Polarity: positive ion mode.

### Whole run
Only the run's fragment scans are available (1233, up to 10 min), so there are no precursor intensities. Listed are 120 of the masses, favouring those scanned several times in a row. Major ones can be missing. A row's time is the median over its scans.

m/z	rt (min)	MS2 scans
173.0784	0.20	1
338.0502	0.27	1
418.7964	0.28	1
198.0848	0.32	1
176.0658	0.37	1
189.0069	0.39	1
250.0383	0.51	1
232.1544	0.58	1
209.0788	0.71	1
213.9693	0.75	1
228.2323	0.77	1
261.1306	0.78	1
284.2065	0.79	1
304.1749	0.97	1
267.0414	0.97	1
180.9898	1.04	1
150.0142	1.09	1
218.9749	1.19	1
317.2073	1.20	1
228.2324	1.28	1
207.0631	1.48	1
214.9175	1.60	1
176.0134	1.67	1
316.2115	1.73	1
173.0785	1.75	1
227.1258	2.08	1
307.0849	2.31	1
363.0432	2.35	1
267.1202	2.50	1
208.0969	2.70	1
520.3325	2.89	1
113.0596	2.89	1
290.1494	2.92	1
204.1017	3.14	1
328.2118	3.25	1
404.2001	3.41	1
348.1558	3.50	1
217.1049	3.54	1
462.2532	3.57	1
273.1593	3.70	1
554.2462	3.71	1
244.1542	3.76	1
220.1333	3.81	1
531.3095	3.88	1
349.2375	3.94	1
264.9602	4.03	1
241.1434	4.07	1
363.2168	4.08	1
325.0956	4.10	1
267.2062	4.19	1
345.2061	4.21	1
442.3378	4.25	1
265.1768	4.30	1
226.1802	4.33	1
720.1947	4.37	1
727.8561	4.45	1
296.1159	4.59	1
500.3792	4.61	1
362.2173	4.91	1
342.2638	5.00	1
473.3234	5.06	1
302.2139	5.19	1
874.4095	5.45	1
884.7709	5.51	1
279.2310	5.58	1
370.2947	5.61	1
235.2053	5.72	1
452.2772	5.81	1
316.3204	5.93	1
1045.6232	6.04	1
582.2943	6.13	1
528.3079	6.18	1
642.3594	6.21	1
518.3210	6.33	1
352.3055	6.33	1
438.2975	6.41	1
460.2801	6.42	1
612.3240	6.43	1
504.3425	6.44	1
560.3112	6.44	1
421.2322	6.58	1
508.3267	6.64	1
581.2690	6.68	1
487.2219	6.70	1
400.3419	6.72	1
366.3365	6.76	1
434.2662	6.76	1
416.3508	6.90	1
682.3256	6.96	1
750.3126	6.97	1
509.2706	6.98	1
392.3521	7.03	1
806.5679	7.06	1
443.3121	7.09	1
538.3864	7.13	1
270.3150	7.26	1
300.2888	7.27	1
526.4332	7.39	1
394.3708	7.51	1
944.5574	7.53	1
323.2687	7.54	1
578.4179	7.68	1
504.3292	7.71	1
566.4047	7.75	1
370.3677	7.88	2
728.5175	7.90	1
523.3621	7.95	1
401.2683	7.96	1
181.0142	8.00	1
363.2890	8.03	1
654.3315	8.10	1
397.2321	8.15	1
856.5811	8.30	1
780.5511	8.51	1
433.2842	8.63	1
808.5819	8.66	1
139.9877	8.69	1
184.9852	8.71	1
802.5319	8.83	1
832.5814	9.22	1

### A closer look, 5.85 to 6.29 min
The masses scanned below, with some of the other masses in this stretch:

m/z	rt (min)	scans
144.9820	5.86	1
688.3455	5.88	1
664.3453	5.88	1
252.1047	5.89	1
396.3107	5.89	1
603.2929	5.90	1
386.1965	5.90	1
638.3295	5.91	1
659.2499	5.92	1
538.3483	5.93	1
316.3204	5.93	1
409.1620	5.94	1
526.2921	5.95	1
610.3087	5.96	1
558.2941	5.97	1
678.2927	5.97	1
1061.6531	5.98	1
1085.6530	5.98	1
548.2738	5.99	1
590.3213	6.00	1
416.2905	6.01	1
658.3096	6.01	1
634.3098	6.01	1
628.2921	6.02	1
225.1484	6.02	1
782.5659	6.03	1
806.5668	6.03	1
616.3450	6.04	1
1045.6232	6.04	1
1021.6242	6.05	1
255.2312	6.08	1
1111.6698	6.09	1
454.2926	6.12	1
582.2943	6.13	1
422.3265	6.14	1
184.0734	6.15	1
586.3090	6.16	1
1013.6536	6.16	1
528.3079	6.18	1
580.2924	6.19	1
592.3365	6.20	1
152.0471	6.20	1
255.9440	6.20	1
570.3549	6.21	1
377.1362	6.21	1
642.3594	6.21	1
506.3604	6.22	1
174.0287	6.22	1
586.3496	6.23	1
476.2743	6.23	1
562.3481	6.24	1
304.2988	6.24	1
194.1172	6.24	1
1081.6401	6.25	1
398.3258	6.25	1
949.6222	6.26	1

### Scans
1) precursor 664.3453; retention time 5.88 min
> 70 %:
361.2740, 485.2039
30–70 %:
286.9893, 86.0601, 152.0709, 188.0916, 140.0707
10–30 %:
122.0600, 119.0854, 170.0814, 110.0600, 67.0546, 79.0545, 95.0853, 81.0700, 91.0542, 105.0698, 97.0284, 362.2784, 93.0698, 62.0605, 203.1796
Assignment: C31H55NO12P+; most likely C31H54NO12P as [M+H]+. No structure assigned.
Peak assignments:
361.2740 = C23H37O3+
203.1796 = C15H23+
188.0916 = C8H14NO4+
170.0814 = C8H12NO3+
152.0709 = C8H10NO2+
140.0707 = C7H10NO2+
122.0600 = C7H8NO+
119.0854 = C9H11+
110.0600 = C6H8NO+
105.0698 = C8H9+
97.0284 = C5H5O2+
95.0853 = C7H11+
93.0698 = C7H9+
91.0542 = C7H7+
86.0601 = C4H8NO+
81.0700 = C6H9+
79.0545 = C6H7+
67.0546 = C5H7+
62.0605 = C2H8NO+
Candidates for C31H54NO12P [M+H]+, with the chance of each:
CCCCCC=CCC=CCC=CCC=CCCCC(=O)OC(CO)COP(=O)(O)OCCNCC1(O)OCC(O)C(O)C1O (in silico), p=0.08
CCCCCC=CCC=CCC=CCC=CCCCC(=O)OCC(O)COP(=O)(O)OCCNCC1(O)OCC(O)C(O)C1O (in silico), p=0.03
something else, p=0.89

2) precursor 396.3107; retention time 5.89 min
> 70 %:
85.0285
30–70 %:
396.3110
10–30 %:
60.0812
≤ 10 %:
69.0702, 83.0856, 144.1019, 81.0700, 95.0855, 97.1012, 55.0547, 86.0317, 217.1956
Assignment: The ion is C23H42NO4+.
Peak assignments:
396.3110 = C23H42NO4+ precursor
85.0285 = C4H5O2+
69.0702 = C5H9+
60.0812 = C3H10N+

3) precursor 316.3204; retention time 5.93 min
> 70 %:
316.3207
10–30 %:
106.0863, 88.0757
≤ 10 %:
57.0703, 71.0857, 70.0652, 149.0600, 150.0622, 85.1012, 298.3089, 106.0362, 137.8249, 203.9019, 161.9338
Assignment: The ion is C19H42NO2+.
Peak assignments:
316.3207 = C19H42NO2+ precursor
85.1012 = C6H13+
71.0857 = C5H11+
57.0703 = C4H9+

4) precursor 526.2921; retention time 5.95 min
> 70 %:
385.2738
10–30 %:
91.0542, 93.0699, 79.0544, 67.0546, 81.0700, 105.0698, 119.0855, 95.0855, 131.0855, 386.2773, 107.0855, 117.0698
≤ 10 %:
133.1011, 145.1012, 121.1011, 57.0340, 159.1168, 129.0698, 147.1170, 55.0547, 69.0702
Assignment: lysophosphatidylethanolamine; LPE 22:6; C27H44NO7P; [M+H]+.
Peak assignments:
385.2738 = C25H37O3+
159.1168 = C12H15+
147.1170 = C11H15+
145.1012 = C11H13+
133.1011 = C10H13+
131.0855 = C10H11+
129.0698 = C10H9+
121.1011 = C9H13+
119.0855 = C9H11+
117.0698 = C9H9+
107.0855 = C8H11+
105.0698 = C8H9+
95.0855 = C7H11+
93.0699 = C7H9+
91.0542 = C7H7+
81.0700 = C6H9+
79.0544 = C6H7+
69.0702 = C5H9+
67.0546 = C5H7+
57.0340 = C3H5O+
55.0547 = C4H7+

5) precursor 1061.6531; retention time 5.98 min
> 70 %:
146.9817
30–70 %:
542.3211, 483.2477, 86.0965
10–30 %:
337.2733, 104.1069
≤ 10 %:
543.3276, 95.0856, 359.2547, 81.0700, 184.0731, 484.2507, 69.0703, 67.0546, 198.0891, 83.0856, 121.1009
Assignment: The ion is C52H100N2NaO14P2+.
Peak assignments:
146.9817 = C2H5NaO4P+
104.1069 = C5H14NO+
95.0856 = C7H11+
86.0965 = C5H12N+
81.0700 = C6H9+

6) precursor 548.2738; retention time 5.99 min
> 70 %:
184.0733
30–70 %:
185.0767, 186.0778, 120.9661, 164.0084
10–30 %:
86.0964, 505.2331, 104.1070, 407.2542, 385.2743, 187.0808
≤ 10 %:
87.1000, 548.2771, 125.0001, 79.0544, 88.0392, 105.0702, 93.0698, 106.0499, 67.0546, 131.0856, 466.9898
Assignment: Appears at about the same time as scan 4, and the two masses fit one molecule, C27H44NO7P, as [M+H]+ there and [M+Na]+ here. The ion is then C27H44NNaO7P+.
Peak assignments:
548.2771 = C27H44NNaO7P+ precursor
505.2331 = C25H39NaO7P+ (C2H5N lost)
385.2743 = C25H37O3+
164.0084 = C2H8NNaO4P+
105.0702 = C8H9+
104.1070 = C5H14NO+
88.0392 = C3H6NO2+
86.0964 = C5H12N+
79.0544 = C6H7+

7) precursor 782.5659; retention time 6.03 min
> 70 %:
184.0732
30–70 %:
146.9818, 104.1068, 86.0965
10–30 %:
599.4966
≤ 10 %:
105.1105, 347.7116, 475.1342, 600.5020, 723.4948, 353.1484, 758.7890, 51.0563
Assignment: Tentative composition C42H82NNaO8P+. Class: Glycerophospholipids.
Peak assignments:
146.9818 = C2H5NaO4P+
104.1068 = C5H14NO+
86.0965 = C5H12N+

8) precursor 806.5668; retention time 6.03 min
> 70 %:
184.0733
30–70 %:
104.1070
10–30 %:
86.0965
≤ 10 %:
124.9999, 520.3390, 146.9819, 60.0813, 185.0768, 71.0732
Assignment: [M+H]+ of PC 38:6, C46H80NO8P.
Peak assignments:
520.3390 = C26H51NO7P+
184.0733 = C5H15NO4P+
124.9999 = C2H6O4P+
104.1070 = C5H14NO+
86.0965 = C5H12N+

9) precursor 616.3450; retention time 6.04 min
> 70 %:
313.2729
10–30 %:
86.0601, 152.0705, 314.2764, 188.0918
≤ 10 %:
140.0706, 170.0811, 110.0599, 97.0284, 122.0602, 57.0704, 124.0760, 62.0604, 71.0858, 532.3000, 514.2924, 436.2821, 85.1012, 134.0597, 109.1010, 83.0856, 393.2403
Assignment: C27H55NO12P+; most likely C27H54NO12P as [M+H]+. No structure assigned.
Peak assignments:
514.2924 = C26H45NO7P+
436.2821 = C21H43NO6P+
313.2729 = C19H37O3+
188.0918 = C8H14NO4+
170.0811 = C8H12NO3+
152.0705 = C8H10NO2+
140.0706 = C7H10NO2+
124.0760 = C7H10NO+
122.0602 = C7H8NO+
110.0599 = C6H8NO+
97.0284 = C5H5O2+
86.0601 = C4H8NO+
71.0858 = C5H11+
62.0604 = C2H8NO+
57.0704 = C4H9+

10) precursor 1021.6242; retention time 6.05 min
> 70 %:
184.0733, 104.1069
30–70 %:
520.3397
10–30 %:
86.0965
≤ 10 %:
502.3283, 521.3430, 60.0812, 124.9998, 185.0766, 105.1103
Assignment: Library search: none. Formula: undetermined. By mass alone: 104.1069 C5H14NO+, 86.0965 C5H12N+.

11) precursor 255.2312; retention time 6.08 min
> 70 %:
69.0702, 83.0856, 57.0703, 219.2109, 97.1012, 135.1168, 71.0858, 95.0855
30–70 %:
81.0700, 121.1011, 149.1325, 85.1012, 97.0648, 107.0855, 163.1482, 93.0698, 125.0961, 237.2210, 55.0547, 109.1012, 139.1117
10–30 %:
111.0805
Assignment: The ion is C16H31O2+. Class: Fatty Acyls.
Peak assignments:
237.2210 = C16H29O+ (H2O lost)
219.2109 = C16H27+ (2 H2O lost)
139.1117 = C9H15O+
135.1168 = C10H15+
125.0961 = C8H13O+
121.1011 = C9H13+
111.0805 = C7H11O+
109.1012 = C8H13+
107.0855 = C8H11+
97.1012 = C7H13+
97.0648 = C6H9O+
95.0855 = C7H11+
93.0698 = C7H9+
85.1012 = C6H13+
83.0856 = C6H11+
81.0700 = C6H9+
71.0858 = C5H11+
69.0702 = C5H9+
57.0703 = C4H9+
55.0547 = C4H7+

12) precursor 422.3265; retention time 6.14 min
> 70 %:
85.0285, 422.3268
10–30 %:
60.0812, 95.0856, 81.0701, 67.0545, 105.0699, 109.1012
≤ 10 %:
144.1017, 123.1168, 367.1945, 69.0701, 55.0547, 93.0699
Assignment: The ion is C25H44NO4+.
Peak assignments:
422.3268 = C25H44NO4+ precursor
144.1017 = C7H14NO2+
123.1168 = C9H15+
109.1012 = C8H13+
105.0699 = C8H9+
95.0856 = C7H11+
85.0285 = C4H5O2+
81.0701 = C6H9+
67.0545 = C5H7+
60.0812 = C3H10N+

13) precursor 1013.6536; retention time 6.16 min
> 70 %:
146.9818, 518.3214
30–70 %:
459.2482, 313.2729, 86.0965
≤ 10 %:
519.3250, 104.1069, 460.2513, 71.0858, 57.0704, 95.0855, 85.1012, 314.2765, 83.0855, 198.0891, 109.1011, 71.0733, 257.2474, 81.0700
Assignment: The ion is C48H100N2NaO14P2+. Class: Glycerophospholipids.
Peak assignments:
518.3214 = C24H50NNaO7P+
313.2729 = C19H37O3+
146.9818 = C2H5NaO4P+
104.1069 = C5H14NO+
95.0855 = C7H11+
86.0965 = C5H12N+
71.0858 = C5H11+
57.0704 = C4H9+

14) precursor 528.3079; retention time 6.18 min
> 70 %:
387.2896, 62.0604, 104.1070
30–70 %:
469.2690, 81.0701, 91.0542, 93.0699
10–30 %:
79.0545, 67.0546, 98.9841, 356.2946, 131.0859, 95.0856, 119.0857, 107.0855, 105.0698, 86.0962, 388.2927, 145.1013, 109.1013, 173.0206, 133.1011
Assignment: Tentatively the lipid LPE 22:5 (C27H46NO7P, [M+H]+).
Peak assignments:
387.2896 = C25H39O3+
356.2946 = C24H38NO+
173.0206 = C3H10O6P+
145.1013 = C11H13+
133.1011 = C10H13+
131.0859 = C10H11+
119.0857 = C9H11+
109.1013 = C8H13+
107.0855 = C8H11+
105.0698 = C8H9+
104.1070 = C5H14NO+
98.9841 = H4O4P+
95.0856 = C7H11+
93.0699 = C7H9+
91.0542 = C7H7+
86.0962 = C5H12N+
81.0701 = C6H9+
79.0545 = C6H7+
67.0546 = C5H7+
62.0604 = C2H8NO+

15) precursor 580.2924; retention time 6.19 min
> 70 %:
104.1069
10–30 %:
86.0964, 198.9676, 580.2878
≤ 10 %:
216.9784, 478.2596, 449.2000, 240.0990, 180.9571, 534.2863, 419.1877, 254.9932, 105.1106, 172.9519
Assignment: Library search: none. Formula: undetermined. By mass alone: 104.1069 C5H14NO+, 86.0964 C5H12N+.

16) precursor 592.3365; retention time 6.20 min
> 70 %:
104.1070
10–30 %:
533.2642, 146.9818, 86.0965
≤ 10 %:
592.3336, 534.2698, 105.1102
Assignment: Tentatively the lipid LPC 22:5 (C30H52NO7P, [M+Na]+).
Peak assignments:
592.3336 = C30H52NNaO7P+ precursor
533.2642 = C27H43NaO7P+ (C3H9N lost)
146.9818 = C2H5NaO4P+
104.1070 = C5H14NO+
86.0965 = C5H12N+

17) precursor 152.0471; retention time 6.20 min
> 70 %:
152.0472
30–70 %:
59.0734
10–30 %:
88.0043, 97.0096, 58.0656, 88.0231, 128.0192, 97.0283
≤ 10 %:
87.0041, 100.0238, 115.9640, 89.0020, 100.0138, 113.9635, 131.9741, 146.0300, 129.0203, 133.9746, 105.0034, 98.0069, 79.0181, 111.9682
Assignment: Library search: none. Formula: undetermined. By mass alone: 97.0283 C5H5O2+, 79.0181 C5H3O+, 58.0656 C3H8N+.

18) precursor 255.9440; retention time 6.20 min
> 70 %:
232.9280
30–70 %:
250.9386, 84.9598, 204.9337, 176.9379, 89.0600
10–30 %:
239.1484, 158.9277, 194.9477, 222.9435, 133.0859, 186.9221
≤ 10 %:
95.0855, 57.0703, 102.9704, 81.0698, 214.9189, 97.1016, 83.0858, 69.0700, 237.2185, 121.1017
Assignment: Reads as inorganic or metal-containing ion.

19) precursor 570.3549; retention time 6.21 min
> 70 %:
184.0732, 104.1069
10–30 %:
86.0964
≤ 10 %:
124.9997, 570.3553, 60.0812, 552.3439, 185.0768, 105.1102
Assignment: Comes out with scan 16, and together they fit one molecule, C30H52NO7P, as [M+Na]+ there and [M+H]+ here. Lipid: LPC 22:5 (C30H52NO7P, [M+H]+).
Peak assignments:
570.3553 = C30H53NO7P+ precursor
184.0732 = C5H15NO4P+
124.9997 = C2H6O4P+
104.1069 = C5H14NO+
86.0964 = C5H12N+
60.0812 = C3H10N+

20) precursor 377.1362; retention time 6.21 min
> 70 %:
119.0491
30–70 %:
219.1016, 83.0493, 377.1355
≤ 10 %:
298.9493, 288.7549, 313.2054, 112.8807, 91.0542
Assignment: Tentative composition C21H22NaO5+.
Peak assignments:
377.1355 = C21H22NaO5+ precursor
219.1016 = C13H15O3+
119.0491 = C8H7O+
83.0493 = C5H7O+

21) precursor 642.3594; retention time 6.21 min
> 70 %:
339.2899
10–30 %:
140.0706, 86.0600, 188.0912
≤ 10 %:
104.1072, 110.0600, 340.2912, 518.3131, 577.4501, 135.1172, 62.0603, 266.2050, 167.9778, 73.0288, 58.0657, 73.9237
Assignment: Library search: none. Formula: undetermined. By mass alone: 140.0706 C7H10NO2+, 135.1172 C10H15+, 110.0600 C6H8NO+, 104.1072 C5H14NO+, 86.0600 C4H8NO+, 73.0288 C3H5O2+, 62.0603 C2H8NO+, 58.0657 C3H8N+.

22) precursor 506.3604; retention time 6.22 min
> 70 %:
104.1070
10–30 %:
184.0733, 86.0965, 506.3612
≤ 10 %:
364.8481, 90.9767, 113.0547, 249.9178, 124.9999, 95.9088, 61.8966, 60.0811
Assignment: Probably LPC O-18:2, C26H52NO6P, as [M+H]+.
Peak assignments:
506.3612 = C26H53NO6P+ precursor
184.0733 = C5H15NO4P+
104.1070 = C5H14NO+
86.0965 = C5H12N+

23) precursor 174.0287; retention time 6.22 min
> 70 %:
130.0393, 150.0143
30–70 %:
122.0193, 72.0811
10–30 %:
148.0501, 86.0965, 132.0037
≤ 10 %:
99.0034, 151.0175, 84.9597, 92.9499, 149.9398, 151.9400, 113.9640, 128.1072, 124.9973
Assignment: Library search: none. Formula: undetermined. Neutral losses: CO2 to 130.0393. By mass alone: 130.0393 C7H4N3+.

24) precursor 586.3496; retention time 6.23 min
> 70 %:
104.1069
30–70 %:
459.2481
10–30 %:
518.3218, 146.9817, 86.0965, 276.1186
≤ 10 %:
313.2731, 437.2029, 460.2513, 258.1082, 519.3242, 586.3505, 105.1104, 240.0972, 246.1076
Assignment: Tentative composition C30H53NO8P+. Another ion of the same compound would help confirm this.
Peak assignments:
586.3505 = C30H53NO8P+ precursor
313.2731 = C19H37O3+
104.1069 = C5H14NO+
86.0965 = C5H12N+

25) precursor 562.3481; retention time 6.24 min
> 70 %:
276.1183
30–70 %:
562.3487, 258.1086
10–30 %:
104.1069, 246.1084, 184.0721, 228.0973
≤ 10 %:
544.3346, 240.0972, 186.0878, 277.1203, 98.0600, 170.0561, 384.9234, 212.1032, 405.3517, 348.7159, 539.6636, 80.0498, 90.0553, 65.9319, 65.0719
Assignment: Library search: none. Tentative formulas, best first: C30H48N3O7+, score 0.70. Top candidate: [M+H]+ of C30H47N3O7. Under C30H48N3O7+: assigned product ions: 276.1183 C10H18N3O6+, 258.1086 C10H16N3O5+, 246.1084 C9H16N3O5+, 240.0972 C10H14N3O4+, 228.0973 C9H14N3O4+, 186.0878 C7H12N3O3+, 170.0561 C6H8N3O3+, 104.1069 C5H14NO+, 98.0600 C5H8NO+.

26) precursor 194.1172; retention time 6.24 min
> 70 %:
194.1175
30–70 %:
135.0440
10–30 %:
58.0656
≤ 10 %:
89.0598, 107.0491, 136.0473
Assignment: Tentatively (4-carboxyphenyl)methyl-trimethylazanium, C[N+](C)(C)Cc1ccc(C(=O)O)cc1 (C11H16NO2, [M]+).
Peak assignments:
194.1175 = C11H16NO2+ precursor
135.0440 = C8H7O2+ (C3H9N lost)
107.0491 = C7H7O+ (C4H9NO lost)
58.0656 = C3H8N+
Candidates for C11H16NO2 [M]+, with the chance of each:
(4-carboxyphenyl)methyl-trimethylazanium, C[N+](C)(C)Cc1ccc(C(=O)O)cc1, p=0.58
(3-carboxyphenyl)methyl-trimethylazanium, C[N+](C)(C)Cc1cccc(C(=O)O)c1, p=0.06
something else, p=0.36

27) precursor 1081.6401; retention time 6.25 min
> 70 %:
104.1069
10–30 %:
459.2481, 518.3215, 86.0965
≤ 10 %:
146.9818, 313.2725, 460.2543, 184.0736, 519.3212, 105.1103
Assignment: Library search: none. Formula: undetermined. By mass alone: 104.1069 C5H14NO+, 86.0965 C5H12N+.

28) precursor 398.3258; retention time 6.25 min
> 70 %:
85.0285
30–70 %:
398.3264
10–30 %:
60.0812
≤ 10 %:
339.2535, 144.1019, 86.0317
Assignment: The ion is C23H44NO4+. Class: Fatty Acyls.
Peak assignments:
398.3264 = C23H44NO4+ precursor
85.0285 = C4H5O2+
60.0812 = C3H10N+

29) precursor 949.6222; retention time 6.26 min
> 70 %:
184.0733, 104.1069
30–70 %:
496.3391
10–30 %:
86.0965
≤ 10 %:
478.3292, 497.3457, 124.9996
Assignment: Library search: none. Formula: undetermined. By mass alone: 104.1069 C5H14NO+, 86.0965 C5H12N+.

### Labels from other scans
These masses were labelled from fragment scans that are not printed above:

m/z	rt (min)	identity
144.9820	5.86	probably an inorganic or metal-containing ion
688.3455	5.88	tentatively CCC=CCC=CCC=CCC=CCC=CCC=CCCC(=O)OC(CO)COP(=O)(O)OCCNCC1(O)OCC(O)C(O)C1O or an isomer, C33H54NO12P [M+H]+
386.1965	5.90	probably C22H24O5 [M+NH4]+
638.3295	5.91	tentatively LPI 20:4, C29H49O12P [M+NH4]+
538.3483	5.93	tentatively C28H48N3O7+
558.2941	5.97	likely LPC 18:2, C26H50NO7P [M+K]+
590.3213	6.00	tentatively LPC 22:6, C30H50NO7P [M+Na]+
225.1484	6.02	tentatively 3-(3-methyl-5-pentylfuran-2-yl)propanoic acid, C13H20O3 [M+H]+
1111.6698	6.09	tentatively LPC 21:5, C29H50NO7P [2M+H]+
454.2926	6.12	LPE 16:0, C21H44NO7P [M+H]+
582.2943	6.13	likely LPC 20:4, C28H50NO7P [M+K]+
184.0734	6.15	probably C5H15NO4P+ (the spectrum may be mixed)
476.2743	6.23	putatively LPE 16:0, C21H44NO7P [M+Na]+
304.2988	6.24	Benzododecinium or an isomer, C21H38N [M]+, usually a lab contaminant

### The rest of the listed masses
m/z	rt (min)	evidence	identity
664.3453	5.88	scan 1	probably C31H54NO12P [M+H]+
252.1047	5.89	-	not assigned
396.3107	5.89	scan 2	C23H42NO4+
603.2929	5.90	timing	probably [M+H-H2O]+ of the molecule that gives 638.3295 (tentatively LPI 20:4)
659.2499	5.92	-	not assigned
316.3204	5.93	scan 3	C19H42NO2+
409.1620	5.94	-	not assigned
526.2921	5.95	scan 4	LPE 22:6, C27H44NO7P [M+H]+
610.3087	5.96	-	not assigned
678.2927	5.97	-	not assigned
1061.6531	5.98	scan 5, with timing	probably [2M+Na]+ of the molecule that gives 558.2941 (likely LPC 18:2)
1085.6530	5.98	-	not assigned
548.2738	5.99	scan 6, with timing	probably [M+Na]+ of the molecule that gives 526.2921 (LPE 22:6)
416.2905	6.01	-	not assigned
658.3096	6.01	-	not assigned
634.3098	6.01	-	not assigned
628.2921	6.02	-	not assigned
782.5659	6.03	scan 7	tentatively C42H82NNaO8P+
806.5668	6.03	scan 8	PC 38:6, C46H80NO8P [M+H]+
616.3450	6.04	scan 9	probably C27H54NO12P [M+H]+
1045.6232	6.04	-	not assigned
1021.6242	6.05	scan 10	not assigned
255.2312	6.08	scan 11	C16H31O2+
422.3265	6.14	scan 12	C25H44NO4+
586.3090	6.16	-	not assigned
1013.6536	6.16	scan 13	C48H100N2NaO14P2+
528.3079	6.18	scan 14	tentatively LPE 22:5, C27H46NO7P [M+H]+
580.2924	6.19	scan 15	not assigned
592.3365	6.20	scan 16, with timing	probably [M+Na]+ of the molecule that gives 570.3549 (LPC 22:5)
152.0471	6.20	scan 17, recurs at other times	not assigned (perhaps background, or a peak's tail)
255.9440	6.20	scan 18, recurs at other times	probably an inorganic or metal-containing ion (perhaps background, or a peak's tail)
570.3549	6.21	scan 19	LPC 22:5, C30H52NO7P [M+H]+
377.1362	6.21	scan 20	tentatively C21H22NaO5+
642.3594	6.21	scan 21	not assigned
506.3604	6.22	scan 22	likely LPC O-18:2, C26H52NO6P [M+H]+
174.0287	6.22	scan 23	not assigned
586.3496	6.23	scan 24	tentatively C30H53NO8P+
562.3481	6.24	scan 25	not assigned
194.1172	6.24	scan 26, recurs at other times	tentatively (4-carboxyphenyl)methyl-trimethylazanium, C11H16NO2 [M]+, usually a lab contaminant (perhaps background, or a peak's tail)
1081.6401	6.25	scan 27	not assigned
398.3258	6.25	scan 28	C23H44NO4+
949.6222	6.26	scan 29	not assigned

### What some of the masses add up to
- At 5.91 min, 2 masses probably come from one molecule, tentatively LPI 20:4 (C29H49O12P): 638.3295 [M+NH4]+ and 603.2929 [M+H-H2O]+.
- At 5.95 min, 2 masses probably come from one molecule, LPE 22:6 (C27H44NO7P): 526.2921 [M+H]+ and 548.2738 [M+Na]+.
- At 5.97 min, 2 masses probably come from one molecule, likely LPC 18:2 (C26H50NO7P): 558.2941 [M+K]+ and 1061.6531 [2M+Na]+.
- At 6.21 min, 2 masses probably come from one molecule, LPC 22:5 (C30H52NO7P): 570.3549 [M+H]+ and 592.3365 [M+Na]+.